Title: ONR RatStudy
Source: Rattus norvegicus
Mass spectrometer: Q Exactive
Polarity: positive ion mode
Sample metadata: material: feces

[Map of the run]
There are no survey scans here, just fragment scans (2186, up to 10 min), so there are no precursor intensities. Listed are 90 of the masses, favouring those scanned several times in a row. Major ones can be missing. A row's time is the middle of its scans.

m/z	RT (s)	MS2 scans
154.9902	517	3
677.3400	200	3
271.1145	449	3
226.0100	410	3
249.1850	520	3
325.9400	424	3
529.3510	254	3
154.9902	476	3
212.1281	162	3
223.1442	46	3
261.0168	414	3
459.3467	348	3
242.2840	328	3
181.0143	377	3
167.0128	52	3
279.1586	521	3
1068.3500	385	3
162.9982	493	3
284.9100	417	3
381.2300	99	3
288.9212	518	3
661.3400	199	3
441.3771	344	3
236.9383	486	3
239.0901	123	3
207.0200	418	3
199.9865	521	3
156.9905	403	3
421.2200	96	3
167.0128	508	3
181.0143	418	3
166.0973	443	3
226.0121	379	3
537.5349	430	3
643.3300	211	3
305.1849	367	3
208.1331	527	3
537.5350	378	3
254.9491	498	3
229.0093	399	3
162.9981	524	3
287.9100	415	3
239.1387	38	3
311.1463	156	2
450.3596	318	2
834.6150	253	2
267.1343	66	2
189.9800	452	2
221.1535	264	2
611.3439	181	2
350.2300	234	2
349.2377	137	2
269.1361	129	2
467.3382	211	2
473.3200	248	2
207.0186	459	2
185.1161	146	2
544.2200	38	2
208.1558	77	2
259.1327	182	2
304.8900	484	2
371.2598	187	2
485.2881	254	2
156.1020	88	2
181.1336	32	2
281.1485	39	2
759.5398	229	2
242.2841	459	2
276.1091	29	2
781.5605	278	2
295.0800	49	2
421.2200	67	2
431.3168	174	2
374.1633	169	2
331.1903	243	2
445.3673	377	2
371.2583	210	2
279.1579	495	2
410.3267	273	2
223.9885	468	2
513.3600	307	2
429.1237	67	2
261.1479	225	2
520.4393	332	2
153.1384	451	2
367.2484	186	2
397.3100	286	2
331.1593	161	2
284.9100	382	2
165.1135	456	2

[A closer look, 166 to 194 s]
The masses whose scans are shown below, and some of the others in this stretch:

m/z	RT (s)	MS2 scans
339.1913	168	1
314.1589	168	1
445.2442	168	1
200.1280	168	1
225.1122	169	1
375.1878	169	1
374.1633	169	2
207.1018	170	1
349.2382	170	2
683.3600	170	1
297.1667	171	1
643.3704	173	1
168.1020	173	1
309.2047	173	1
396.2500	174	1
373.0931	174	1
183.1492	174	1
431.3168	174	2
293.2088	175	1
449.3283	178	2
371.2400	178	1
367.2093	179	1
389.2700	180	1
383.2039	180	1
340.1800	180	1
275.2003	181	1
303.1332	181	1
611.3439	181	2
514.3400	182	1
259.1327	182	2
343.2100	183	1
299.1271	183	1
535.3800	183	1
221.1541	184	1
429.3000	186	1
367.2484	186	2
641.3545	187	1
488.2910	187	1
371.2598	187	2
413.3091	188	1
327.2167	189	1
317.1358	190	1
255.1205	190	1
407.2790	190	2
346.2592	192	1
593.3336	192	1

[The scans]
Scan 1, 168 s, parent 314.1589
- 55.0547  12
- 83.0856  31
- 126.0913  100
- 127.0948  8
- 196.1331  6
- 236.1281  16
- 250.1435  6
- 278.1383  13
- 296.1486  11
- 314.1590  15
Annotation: The ion is C15H24NO6+. Estimated probability 0.97. Likely class: Carboxylic acids and derivatives.
Assigned peaks:
- 55.0547 C4H7+
- 83.0856 C6H11+
- 126.0913 C7H12NO+
- 196.1331 C11H18NO2+
- 236.1281 C13H18NO3+ (C2H6O3 lost)
- 250.1435 C14H20NO3+ (CH2O2 + H2O lost)
- 278.1383 C15H20NO4+ (2 H2O lost)
- 296.1486 C15H22NO5+ (H2O lost)
- 314.1590 precursor

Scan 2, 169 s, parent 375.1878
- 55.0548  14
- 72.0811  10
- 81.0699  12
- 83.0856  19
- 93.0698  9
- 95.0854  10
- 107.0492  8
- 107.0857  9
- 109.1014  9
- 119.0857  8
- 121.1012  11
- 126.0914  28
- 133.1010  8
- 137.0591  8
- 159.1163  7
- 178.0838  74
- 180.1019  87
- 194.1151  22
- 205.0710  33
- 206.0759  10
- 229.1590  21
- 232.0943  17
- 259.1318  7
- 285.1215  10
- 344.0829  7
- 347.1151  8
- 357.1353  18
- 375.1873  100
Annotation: Small ions: 159.1163 C12H15+, 119.0857 C9H11+, 109.1014 C8H13+, 107.0857 C8H11+, 95.0854 C7H11+, 93.0698 C7H9+, 83.0856 C6H11+, 81.0699 C6H9+, 72.0811 C4H10N+, 55.0548 C4H7+.

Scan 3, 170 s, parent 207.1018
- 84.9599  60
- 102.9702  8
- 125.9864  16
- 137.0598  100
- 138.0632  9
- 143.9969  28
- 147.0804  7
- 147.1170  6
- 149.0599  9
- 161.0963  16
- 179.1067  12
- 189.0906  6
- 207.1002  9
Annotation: The ion is C12H15O3+. This ion alone may not settle the call. Estimated probability 0.96.
Assigned peaks:
- 137.0598 C8H9O2+ (C4H6O lost)
- 147.0804 C10H11O+ (C2H4O2 lost)
- 149.0599 C9H9O2+ (C3H6O lost)
- 161.0963 C11H13O+ (CH2O2 lost)
- 179.1067 C11H15O2+ (CO lost)
- 189.0906 C12H13O2+ (H2O lost)
- 207.1002 precursor

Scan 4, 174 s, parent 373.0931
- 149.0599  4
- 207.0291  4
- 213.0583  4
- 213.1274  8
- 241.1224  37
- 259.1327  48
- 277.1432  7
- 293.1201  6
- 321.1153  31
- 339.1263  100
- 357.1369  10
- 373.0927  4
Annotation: C19H17O8+; most likely C19H16O8 as [M+H]+. No structure assigned. Some main peaks are unassigned, so the spectrum may be mixed.

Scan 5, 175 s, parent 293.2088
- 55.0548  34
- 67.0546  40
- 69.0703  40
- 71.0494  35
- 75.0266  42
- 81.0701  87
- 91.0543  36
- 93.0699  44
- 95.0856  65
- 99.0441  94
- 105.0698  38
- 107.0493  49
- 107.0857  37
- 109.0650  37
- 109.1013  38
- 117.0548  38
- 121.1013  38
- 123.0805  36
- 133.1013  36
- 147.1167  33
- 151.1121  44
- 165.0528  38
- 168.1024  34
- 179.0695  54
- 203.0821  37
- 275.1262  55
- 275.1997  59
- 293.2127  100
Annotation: Tentative composition C18H29O3+. This scan alone may not settle the call. Estimated probability 0.87.
Assigned peaks:
- 55.0548 C4H7+
- 67.0546 C5H7+
- 69.0703 C5H9+
- 71.0494 C4H7O+
- 81.0701 C6H9+
- 91.0543 C7H7+
- 93.0699 C7H9+
- 95.0856 C7H11+
- 99.0441 C5H7O2+
- 105.0698 C8H9+
- 107.0493 C7H7O+
- 107.0857 C8H11+
- 109.0650 C7H9O+
- 109.1013 C8H13+
- 117.0548 C5H9O3+
- 123.0805 C8H11O+
- 147.1167 C11H15+
- 151.1121 C10H15O+
- 179.0695 C10H11O3+
- 275.1997 C18H27O2+ (H2O lost)
- 293.2127 precursor

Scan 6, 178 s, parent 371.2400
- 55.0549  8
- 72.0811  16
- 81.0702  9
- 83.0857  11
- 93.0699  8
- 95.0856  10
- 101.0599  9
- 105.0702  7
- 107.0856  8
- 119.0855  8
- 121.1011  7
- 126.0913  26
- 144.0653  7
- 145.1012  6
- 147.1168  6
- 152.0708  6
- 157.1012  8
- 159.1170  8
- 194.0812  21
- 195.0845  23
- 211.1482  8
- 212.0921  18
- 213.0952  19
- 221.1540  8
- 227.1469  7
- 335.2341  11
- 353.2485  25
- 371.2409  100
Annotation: Small ions: 159.1170 C12H15+, 157.1012 C12H13+, 147.1168 C11H15+, 145.1012 C11H13+, 144.0653 C6H10NO3+, 119.0855 C9H11+, 107.0856 C8H11+, 105.0702 C8H9+, 95.0856 C7H11+, 93.0699 C7H9+, 83.0857 C6H11+, 81.0702 C6H9+, 72.0811 C4H10N+, 55.0549 C4H7+.

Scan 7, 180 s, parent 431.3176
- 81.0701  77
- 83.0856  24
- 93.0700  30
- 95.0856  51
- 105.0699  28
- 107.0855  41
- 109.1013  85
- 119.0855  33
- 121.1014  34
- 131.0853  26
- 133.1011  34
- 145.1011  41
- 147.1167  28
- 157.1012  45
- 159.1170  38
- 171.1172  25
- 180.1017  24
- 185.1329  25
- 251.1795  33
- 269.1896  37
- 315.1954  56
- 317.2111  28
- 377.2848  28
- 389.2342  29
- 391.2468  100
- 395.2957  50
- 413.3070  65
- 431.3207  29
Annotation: The ion is C27H43O4+. This scan alone may not settle the call. Estimated probability 0.91.
Assigned peaks:
- 81.0701 C6H9+
- 83.0856 C6H11+
- 93.0700 C7H9+
- 95.0856 C7H11+
- 105.0699 C8H9+
- 107.0855 C8H11+
- 109.1013 C8H13+
- 119.0855 C9H11+
- 131.0853 C10H11+
- 145.1011 C11H13+
- 147.1167 C11H15+
- 157.1012 C12H13+
- 159.1170 C12H15+
- 171.1172 C13H15+
- 185.1329 C14H17+
- 269.1896 C19H25O+
- 315.1954 C20H27O3+
- 317.2111 C20H29O3+
- 377.2848 C27H37O+ (3 H2O lost)
- 395.2957 C27H39O2+ (2 H2O lost)
- 413.3070 C27H41O3+ (H2O lost)
- 431.3207 precursor

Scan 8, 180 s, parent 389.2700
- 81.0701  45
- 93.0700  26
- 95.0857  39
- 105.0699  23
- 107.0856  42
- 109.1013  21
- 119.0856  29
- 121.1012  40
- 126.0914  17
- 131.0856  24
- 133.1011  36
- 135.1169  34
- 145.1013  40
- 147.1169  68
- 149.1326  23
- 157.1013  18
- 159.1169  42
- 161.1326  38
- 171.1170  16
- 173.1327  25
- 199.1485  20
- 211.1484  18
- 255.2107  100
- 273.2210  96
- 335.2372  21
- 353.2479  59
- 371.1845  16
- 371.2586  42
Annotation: Tentative composition C24H37O4+. Estimated probability 0.70.
Assigned peaks:
- 81.0701 C6H9+
- 93.0700 C7H9+
- 95.0857 C7H11+
- 105.0699 C8H9+
- 107.0856 C8H11+
- 109.1013 C8H13+
- 119.0856 C9H11+
- 131.0856 C10H11+
- 135.1169 C10H15+
- 145.1013 C11H13+
- 147.1169 C11H15+
- 149.1326 C11H17+
- 157.1013 C12H13+
- 159.1169 C12H15+
- 161.1326 C12H17+
- 171.1170 C13H15+
- 173.1327 C13H17+
- 199.1485 C15H19+
- 211.1484 C16H19+
- 255.2107 C19H27+
- 273.2210 C19H29O+
- 335.2372 C24H31O+ (3 H2O lost)
- 353.2479 C24H33O2+ (2 H2O lost)
- 371.2586 C24H35O3+ (H2O lost)

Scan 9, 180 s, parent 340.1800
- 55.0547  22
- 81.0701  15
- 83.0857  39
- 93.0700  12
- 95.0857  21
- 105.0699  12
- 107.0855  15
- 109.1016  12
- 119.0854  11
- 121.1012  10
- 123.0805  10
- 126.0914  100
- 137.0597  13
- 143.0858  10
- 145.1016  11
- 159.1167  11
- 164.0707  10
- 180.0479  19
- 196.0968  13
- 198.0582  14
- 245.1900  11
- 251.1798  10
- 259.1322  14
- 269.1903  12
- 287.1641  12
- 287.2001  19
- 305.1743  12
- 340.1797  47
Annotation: Small ions: 159.1167 C12H15+, 145.1016 C11H13+, 143.0858 C11H11+, 119.0854 C9H11+, 109.1016 C8H13+, 107.0855 C8H11+, 105.0699 C8H9+, 95.0857 C7H11+, 93.0700 C7H9+, 83.0857 C6H11+, 81.0701 C6H9+, 55.0547 C4H7+.

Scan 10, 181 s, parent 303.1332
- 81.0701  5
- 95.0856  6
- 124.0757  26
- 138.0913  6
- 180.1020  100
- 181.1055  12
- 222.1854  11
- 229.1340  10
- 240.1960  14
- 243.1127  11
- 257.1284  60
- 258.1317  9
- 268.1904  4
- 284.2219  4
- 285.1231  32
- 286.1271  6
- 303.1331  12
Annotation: C16H19N2O4+; most likely C16H18N2O4 as [M+H]+. No structure assigned. Estimated probability 0.88.
Assigned peaks:
- 81.0701 C6H9+
- 95.0856 C7H11+
- 124.0757 C7H10NO+
- 138.0913 C8H12NO+
- 180.1020 C10H14NO2+
- 229.1340 C14H17N2O+ (C2H2O3 lost)
- 243.1127 C14H15N2O2+ (C2H4O2 lost)
- 257.1284 C15H17N2O2+ (CH2O2 lost)
- 285.1231 C16H17N2O3+ (H2O lost)
- 303.1331 precursor

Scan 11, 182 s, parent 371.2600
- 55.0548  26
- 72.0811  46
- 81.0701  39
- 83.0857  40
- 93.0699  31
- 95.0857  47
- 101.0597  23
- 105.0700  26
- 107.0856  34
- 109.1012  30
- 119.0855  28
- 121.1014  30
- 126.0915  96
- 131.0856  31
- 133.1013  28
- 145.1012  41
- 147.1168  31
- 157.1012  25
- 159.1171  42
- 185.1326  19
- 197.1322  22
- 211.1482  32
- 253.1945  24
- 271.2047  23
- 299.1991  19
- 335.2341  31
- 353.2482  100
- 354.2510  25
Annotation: C24H35O3+; most likely C24H38O5 as [M+H-2H2O]+. No structure assigned. Estimated probability 0.78. Likely class: Steroids and steroid derivatives. This scan alone may not settle the call.
Structure candidates for C24H38O5 [M+H-2H2O]+, most likely first:
- 3-Dehydrocholic acid, CC(CCC(=O)O)C1CCC2C3C(O)CC4CC(=O)CCC4(C)C3CC(O)C12C: 11%
- CC(CCC(=O)O)C1CCC2C3C(O)C(=O)C4CC(O)CCC4(C)C3CCC12C: 4%
- none of these: 85%
Assigned peaks:
- 55.0548 C4H7+
- 81.0701 C6H9+
- 83.0857 C6H11+
- 93.0699 C7H9+
- 95.0857 C7H11+
- 101.0597 C5H9O2+
- 105.0700 C8H9+
- 107.0856 C8H11+
- 109.1012 C8H13+
- 119.0855 C9H11+
- 131.0856 C10H11+
- 145.1012 C11H13+
- 147.1168 C11H15+
- 157.1012 C12H13+
- 159.1171 C12H15+
- 185.1326 C14H17+
- 197.1322 C15H17+
- 211.1482 C16H19+
- 253.1945 C19H25+
- 271.2047 C19H27O+
- 299.1991 C20H27O2+ (C4H8O lost)
- 353.2482 C24H33O2+ (H2O lost)

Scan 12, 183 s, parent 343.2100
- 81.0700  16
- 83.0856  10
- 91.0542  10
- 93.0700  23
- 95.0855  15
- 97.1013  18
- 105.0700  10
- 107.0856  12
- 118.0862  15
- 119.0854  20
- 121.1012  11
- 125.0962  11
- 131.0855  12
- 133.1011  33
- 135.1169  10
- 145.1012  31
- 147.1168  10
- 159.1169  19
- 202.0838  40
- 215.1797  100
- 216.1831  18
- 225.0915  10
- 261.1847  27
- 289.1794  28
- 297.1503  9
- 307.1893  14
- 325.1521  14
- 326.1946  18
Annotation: C18H31O6+; most likely C18H30O6 as [M+H]+. No structure assigned. This scan alone may not settle the call. Estimated probability 0.83.
Assigned peaks:
- 81.0700 C6H9+
- 83.0856 C6H11+
- 91.0542 C7H7+
- 93.0700 C7H9+
- 95.0855 C7H11+
- 97.1013 C7H13+
- 105.0700 C8H9+
- 107.0856 C8H11+
- 119.0854 C9H11+
- 125.0962 C8H13O+
- 131.0855 C10H11+
- 135.1169 C10H15+
- 145.1012 C11H13+
- 147.1168 C11H15+
- 159.1169 C12H15+
- 215.1797 C16H23+
- 261.1847 C17H25O2+
- 289.1794 C18H25O3+ (3 H2O lost)
- 307.1893 C18H27O4+ (2 H2O lost)

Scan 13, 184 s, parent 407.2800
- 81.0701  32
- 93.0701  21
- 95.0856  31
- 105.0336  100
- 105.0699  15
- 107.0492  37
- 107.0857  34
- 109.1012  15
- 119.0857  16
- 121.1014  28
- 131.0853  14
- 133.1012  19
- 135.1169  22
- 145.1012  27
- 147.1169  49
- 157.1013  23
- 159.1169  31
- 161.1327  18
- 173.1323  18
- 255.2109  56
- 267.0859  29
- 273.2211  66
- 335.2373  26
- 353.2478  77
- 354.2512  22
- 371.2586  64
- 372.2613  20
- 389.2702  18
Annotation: Appears at about the same time as scan 11, and together they fit one molecule, C24H38O5, as [M+H-2H2O]+ there and [M+H]+ here. Tentatively CC(CCC(=O)O)C1CCC2C3C(=O)C(O)C4CC(O)CCC4(C)C3CCC12C or a related isomer (C24H38O5, [M+H]+). Estimated probability 0.51. Likely class: Steroids and steroid derivatives.
Assigned peaks:
- 81.0701 C6H9+
- 93.0701 C7H9+
- 95.0856 C7H11+
- 105.0336 C7H5O+
- 105.0699 C8H9+
- 107.0492 C7H7O+
- 107.0857 C8H11+
- 109.1012 C8H13+
- 119.0857 C9H11+
- 131.0853 C10H11+
- 135.1169 C10H15+
- 145.1012 C11H13+
- 147.1169 C11H15+
- 157.1013 C12H13+
- 159.1169 C12H15+
- 161.1327 C12H17+
- 173.1323 C13H17+
- 255.2109 C19H27+
- 273.2211 C19H29O+
- 335.2373 C24H31O+
- 353.2478 C24H33O2+ (3 H2O lost)
- 371.2586 C24H35O3+ (2 H2O lost)
- 389.2702 C24H37O4+ (H2O lost)

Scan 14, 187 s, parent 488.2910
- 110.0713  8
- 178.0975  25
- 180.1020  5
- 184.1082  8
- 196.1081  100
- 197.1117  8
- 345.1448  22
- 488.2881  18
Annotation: Tentative formulas, best first: C30H38N3O3+ 0.13.

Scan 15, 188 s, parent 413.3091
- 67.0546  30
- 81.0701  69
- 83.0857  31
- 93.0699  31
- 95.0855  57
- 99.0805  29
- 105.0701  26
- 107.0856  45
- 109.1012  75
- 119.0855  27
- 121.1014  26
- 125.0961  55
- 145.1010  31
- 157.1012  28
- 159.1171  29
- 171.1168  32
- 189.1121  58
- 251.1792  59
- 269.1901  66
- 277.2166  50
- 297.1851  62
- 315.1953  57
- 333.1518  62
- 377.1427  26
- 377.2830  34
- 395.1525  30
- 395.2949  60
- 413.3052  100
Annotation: Small ions: 171.1168 C13H15+, 159.1171 C12H15+, 157.1012 C12H13+, 145.1010 C11H13+, 119.0855 C9H11+, 109.1012 C8H13+, 107.0856 C8H11+, 105.0701 C8H9+, 95.0855 C7H11+, 93.0699 C7H9+, 83.0857 C6H11+, 81.0701 C6H9+, 67.0546 C5H7+.

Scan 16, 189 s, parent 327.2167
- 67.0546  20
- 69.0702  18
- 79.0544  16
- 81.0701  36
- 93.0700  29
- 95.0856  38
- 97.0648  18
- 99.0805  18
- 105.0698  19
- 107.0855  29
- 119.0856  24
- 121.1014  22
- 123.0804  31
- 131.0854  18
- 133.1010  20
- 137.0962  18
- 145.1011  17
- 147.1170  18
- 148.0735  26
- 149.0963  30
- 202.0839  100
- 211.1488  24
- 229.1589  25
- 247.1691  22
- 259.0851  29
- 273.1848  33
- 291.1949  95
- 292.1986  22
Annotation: C18H31O5+; most likely C18H30O5 as [M+H]+. No structure assigned. Estimated probability 0.82.
Assigned peaks:
- 67.0546 C5H7+
- 69.0702 C5H9+
- 79.0544 C6H7+
- 81.0701 C6H9+
- 93.0700 C7H9+
- 95.0856 C7H11+
- 97.0648 C6H9O+
- 99.0805 C6H11O+
- 105.0698 C8H9+
- 107.0855 C8H11+
- 119.0856 C9H11+
- 123.0804 C8H11O+
- 131.0854 C10H11+
- 137.0962 C9H13O+
- 145.1011 C11H13+
- 147.1170 C11H15+
- 149.0963 C10H13O+
- 211.1488 C16H19+
- 229.1589 C16H21O+
- 247.1691 C16H23O2+
- 273.1848 C18H25O2+ (3 H2O lost)
- 291.1949 C18H27O3+ (2 H2O lost)

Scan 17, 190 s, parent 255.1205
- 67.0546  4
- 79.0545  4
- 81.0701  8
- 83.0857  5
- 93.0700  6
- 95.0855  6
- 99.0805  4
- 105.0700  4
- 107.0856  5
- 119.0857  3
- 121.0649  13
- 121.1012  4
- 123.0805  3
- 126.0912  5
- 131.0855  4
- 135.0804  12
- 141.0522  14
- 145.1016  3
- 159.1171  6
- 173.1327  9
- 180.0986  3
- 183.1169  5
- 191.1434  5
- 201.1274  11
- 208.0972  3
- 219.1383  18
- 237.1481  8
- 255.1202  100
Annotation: C11H20NaO5+; most likely C11H20O5 as [M+Na]+. No structure assigned. Estimated probability 0.98.
Assigned peaks:
- 67.0546 C5H7+
- 79.0545 C6H7+
- 81.0701 C6H9+
- 83.0857 C6H11+
- 93.0700 C7H9+
- 95.0855 C7H11+
- 99.0805 C6H11O+
- 105.0700 C8H9+
- 107.0856 C8H11+
- 119.0857 C9H11+
- 121.0649 C8H9O+
- 123.0805 C8H11O+
- 131.0855 C10H11+
- 135.0804 C9H11O+
- 141.0522 C5H10NaO3+
- 255.1202 precursor

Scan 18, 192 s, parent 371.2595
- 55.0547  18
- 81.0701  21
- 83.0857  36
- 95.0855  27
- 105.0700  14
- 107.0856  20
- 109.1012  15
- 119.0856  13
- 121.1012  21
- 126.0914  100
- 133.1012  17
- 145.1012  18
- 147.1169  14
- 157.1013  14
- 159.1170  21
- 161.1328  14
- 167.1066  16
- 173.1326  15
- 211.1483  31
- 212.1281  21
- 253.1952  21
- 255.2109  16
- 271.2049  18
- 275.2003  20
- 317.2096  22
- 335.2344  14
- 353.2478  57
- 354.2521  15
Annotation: Appears at about the same time as scan 13, and the two masses fit one molecule, C24H38O5, as [M+H]+ there and [M+H-2H2O]+ here. The ion is then C24H35O3+.
Assigned peaks:
- 55.0547 C4H7+
- 81.0701 C6H9+
- 83.0857 C6H11+
- 95.0855 C7H11+
- 105.0700 C8H9+
- 107.0856 C8H11+
- 109.1012 C8H13+
- 119.0856 C9H11+
- 145.1012 C11H13+
- 147.1169 C11H15+
- 157.1013 C12H13+
- 159.1170 C12H15+
- 161.1328 C12H17+
- 167.1066 C10H15O2+
- 173.1326 C13H17+
- 211.1483 C16H19+
- 253.1952 C19H25+
- 255.2109 C19H27+
- 271.2049 C19H27O+
- 275.2003 C18H27O2+ (C6H8O lost)
- 317.2096 C20H29O3+ (C4H6 lost)
- 353.2478 C24H33O2+ (H2O lost)

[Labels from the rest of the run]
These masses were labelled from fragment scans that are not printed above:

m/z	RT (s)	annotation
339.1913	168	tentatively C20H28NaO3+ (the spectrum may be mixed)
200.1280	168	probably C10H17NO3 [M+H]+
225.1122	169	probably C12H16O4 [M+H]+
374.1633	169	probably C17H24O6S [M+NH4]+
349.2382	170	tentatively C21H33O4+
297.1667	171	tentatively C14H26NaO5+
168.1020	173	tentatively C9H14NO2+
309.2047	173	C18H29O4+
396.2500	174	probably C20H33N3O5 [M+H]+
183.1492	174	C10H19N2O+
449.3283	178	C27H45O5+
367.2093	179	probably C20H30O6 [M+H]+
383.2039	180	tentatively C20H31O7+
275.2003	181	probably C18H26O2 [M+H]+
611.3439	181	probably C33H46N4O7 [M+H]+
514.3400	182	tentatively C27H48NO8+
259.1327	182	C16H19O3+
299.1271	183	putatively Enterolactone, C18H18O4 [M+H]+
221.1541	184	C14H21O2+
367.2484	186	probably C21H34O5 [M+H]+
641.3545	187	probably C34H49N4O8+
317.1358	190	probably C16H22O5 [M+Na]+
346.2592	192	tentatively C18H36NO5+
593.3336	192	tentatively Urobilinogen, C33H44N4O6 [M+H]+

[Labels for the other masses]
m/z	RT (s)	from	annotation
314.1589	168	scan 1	C15H24NO6+
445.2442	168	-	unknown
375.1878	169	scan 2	unknown
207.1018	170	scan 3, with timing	probably [M+H-H2O]+ of the molecule that gives 225.1122 (C12H16O4)
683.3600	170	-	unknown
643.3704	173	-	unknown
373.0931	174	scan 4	probably C19H16O8 [M+H]+ (the spectrum may be mixed)
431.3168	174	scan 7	probably C27H43O4+
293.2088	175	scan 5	tentatively C18H29O3+
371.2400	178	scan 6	unknown
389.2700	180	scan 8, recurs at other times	tentatively C24H37O4+ (perhaps background, or a peak's tail)
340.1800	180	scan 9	unknown
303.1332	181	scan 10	probably C16H18N2O4 [M+H]+
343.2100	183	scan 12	probably C18H30O6 [M+H]+
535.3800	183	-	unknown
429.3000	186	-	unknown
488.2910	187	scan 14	unknown
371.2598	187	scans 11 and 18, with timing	probably [M+H-2H2O]+ of the molecule that gives 407.2790 (C24H38O5)
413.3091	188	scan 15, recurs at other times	unknown (perhaps background, or a peak's tail)
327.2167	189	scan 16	probably C18H30O5 [M+H]+
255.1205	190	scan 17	probably C11H20O5 [M+Na]+
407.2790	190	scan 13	tentatively CC(CCC(=O)O)C1CCC2C3C(=O)C(O)C4CC(O)CCC4(C)C3CCC12C or an isomer, C24H38O5 [M+H]+

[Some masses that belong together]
- At 169 s, 2 masses probably come from one molecule, C12H16O4: 225.1122 [M+H]+ and 207.1018 [M+H-H2O]+.
- At 190 s, 2 masses probably come from one molecule, tentatively CC(CCC(=O)O)C1CCC2C3C(=O)C(O)C4CC(O)CCC4(C)C3CCC12C or an isomer (C24H38O5): 407.2790 [M+H]+ and 371.2598 [M+H-2H2O]+.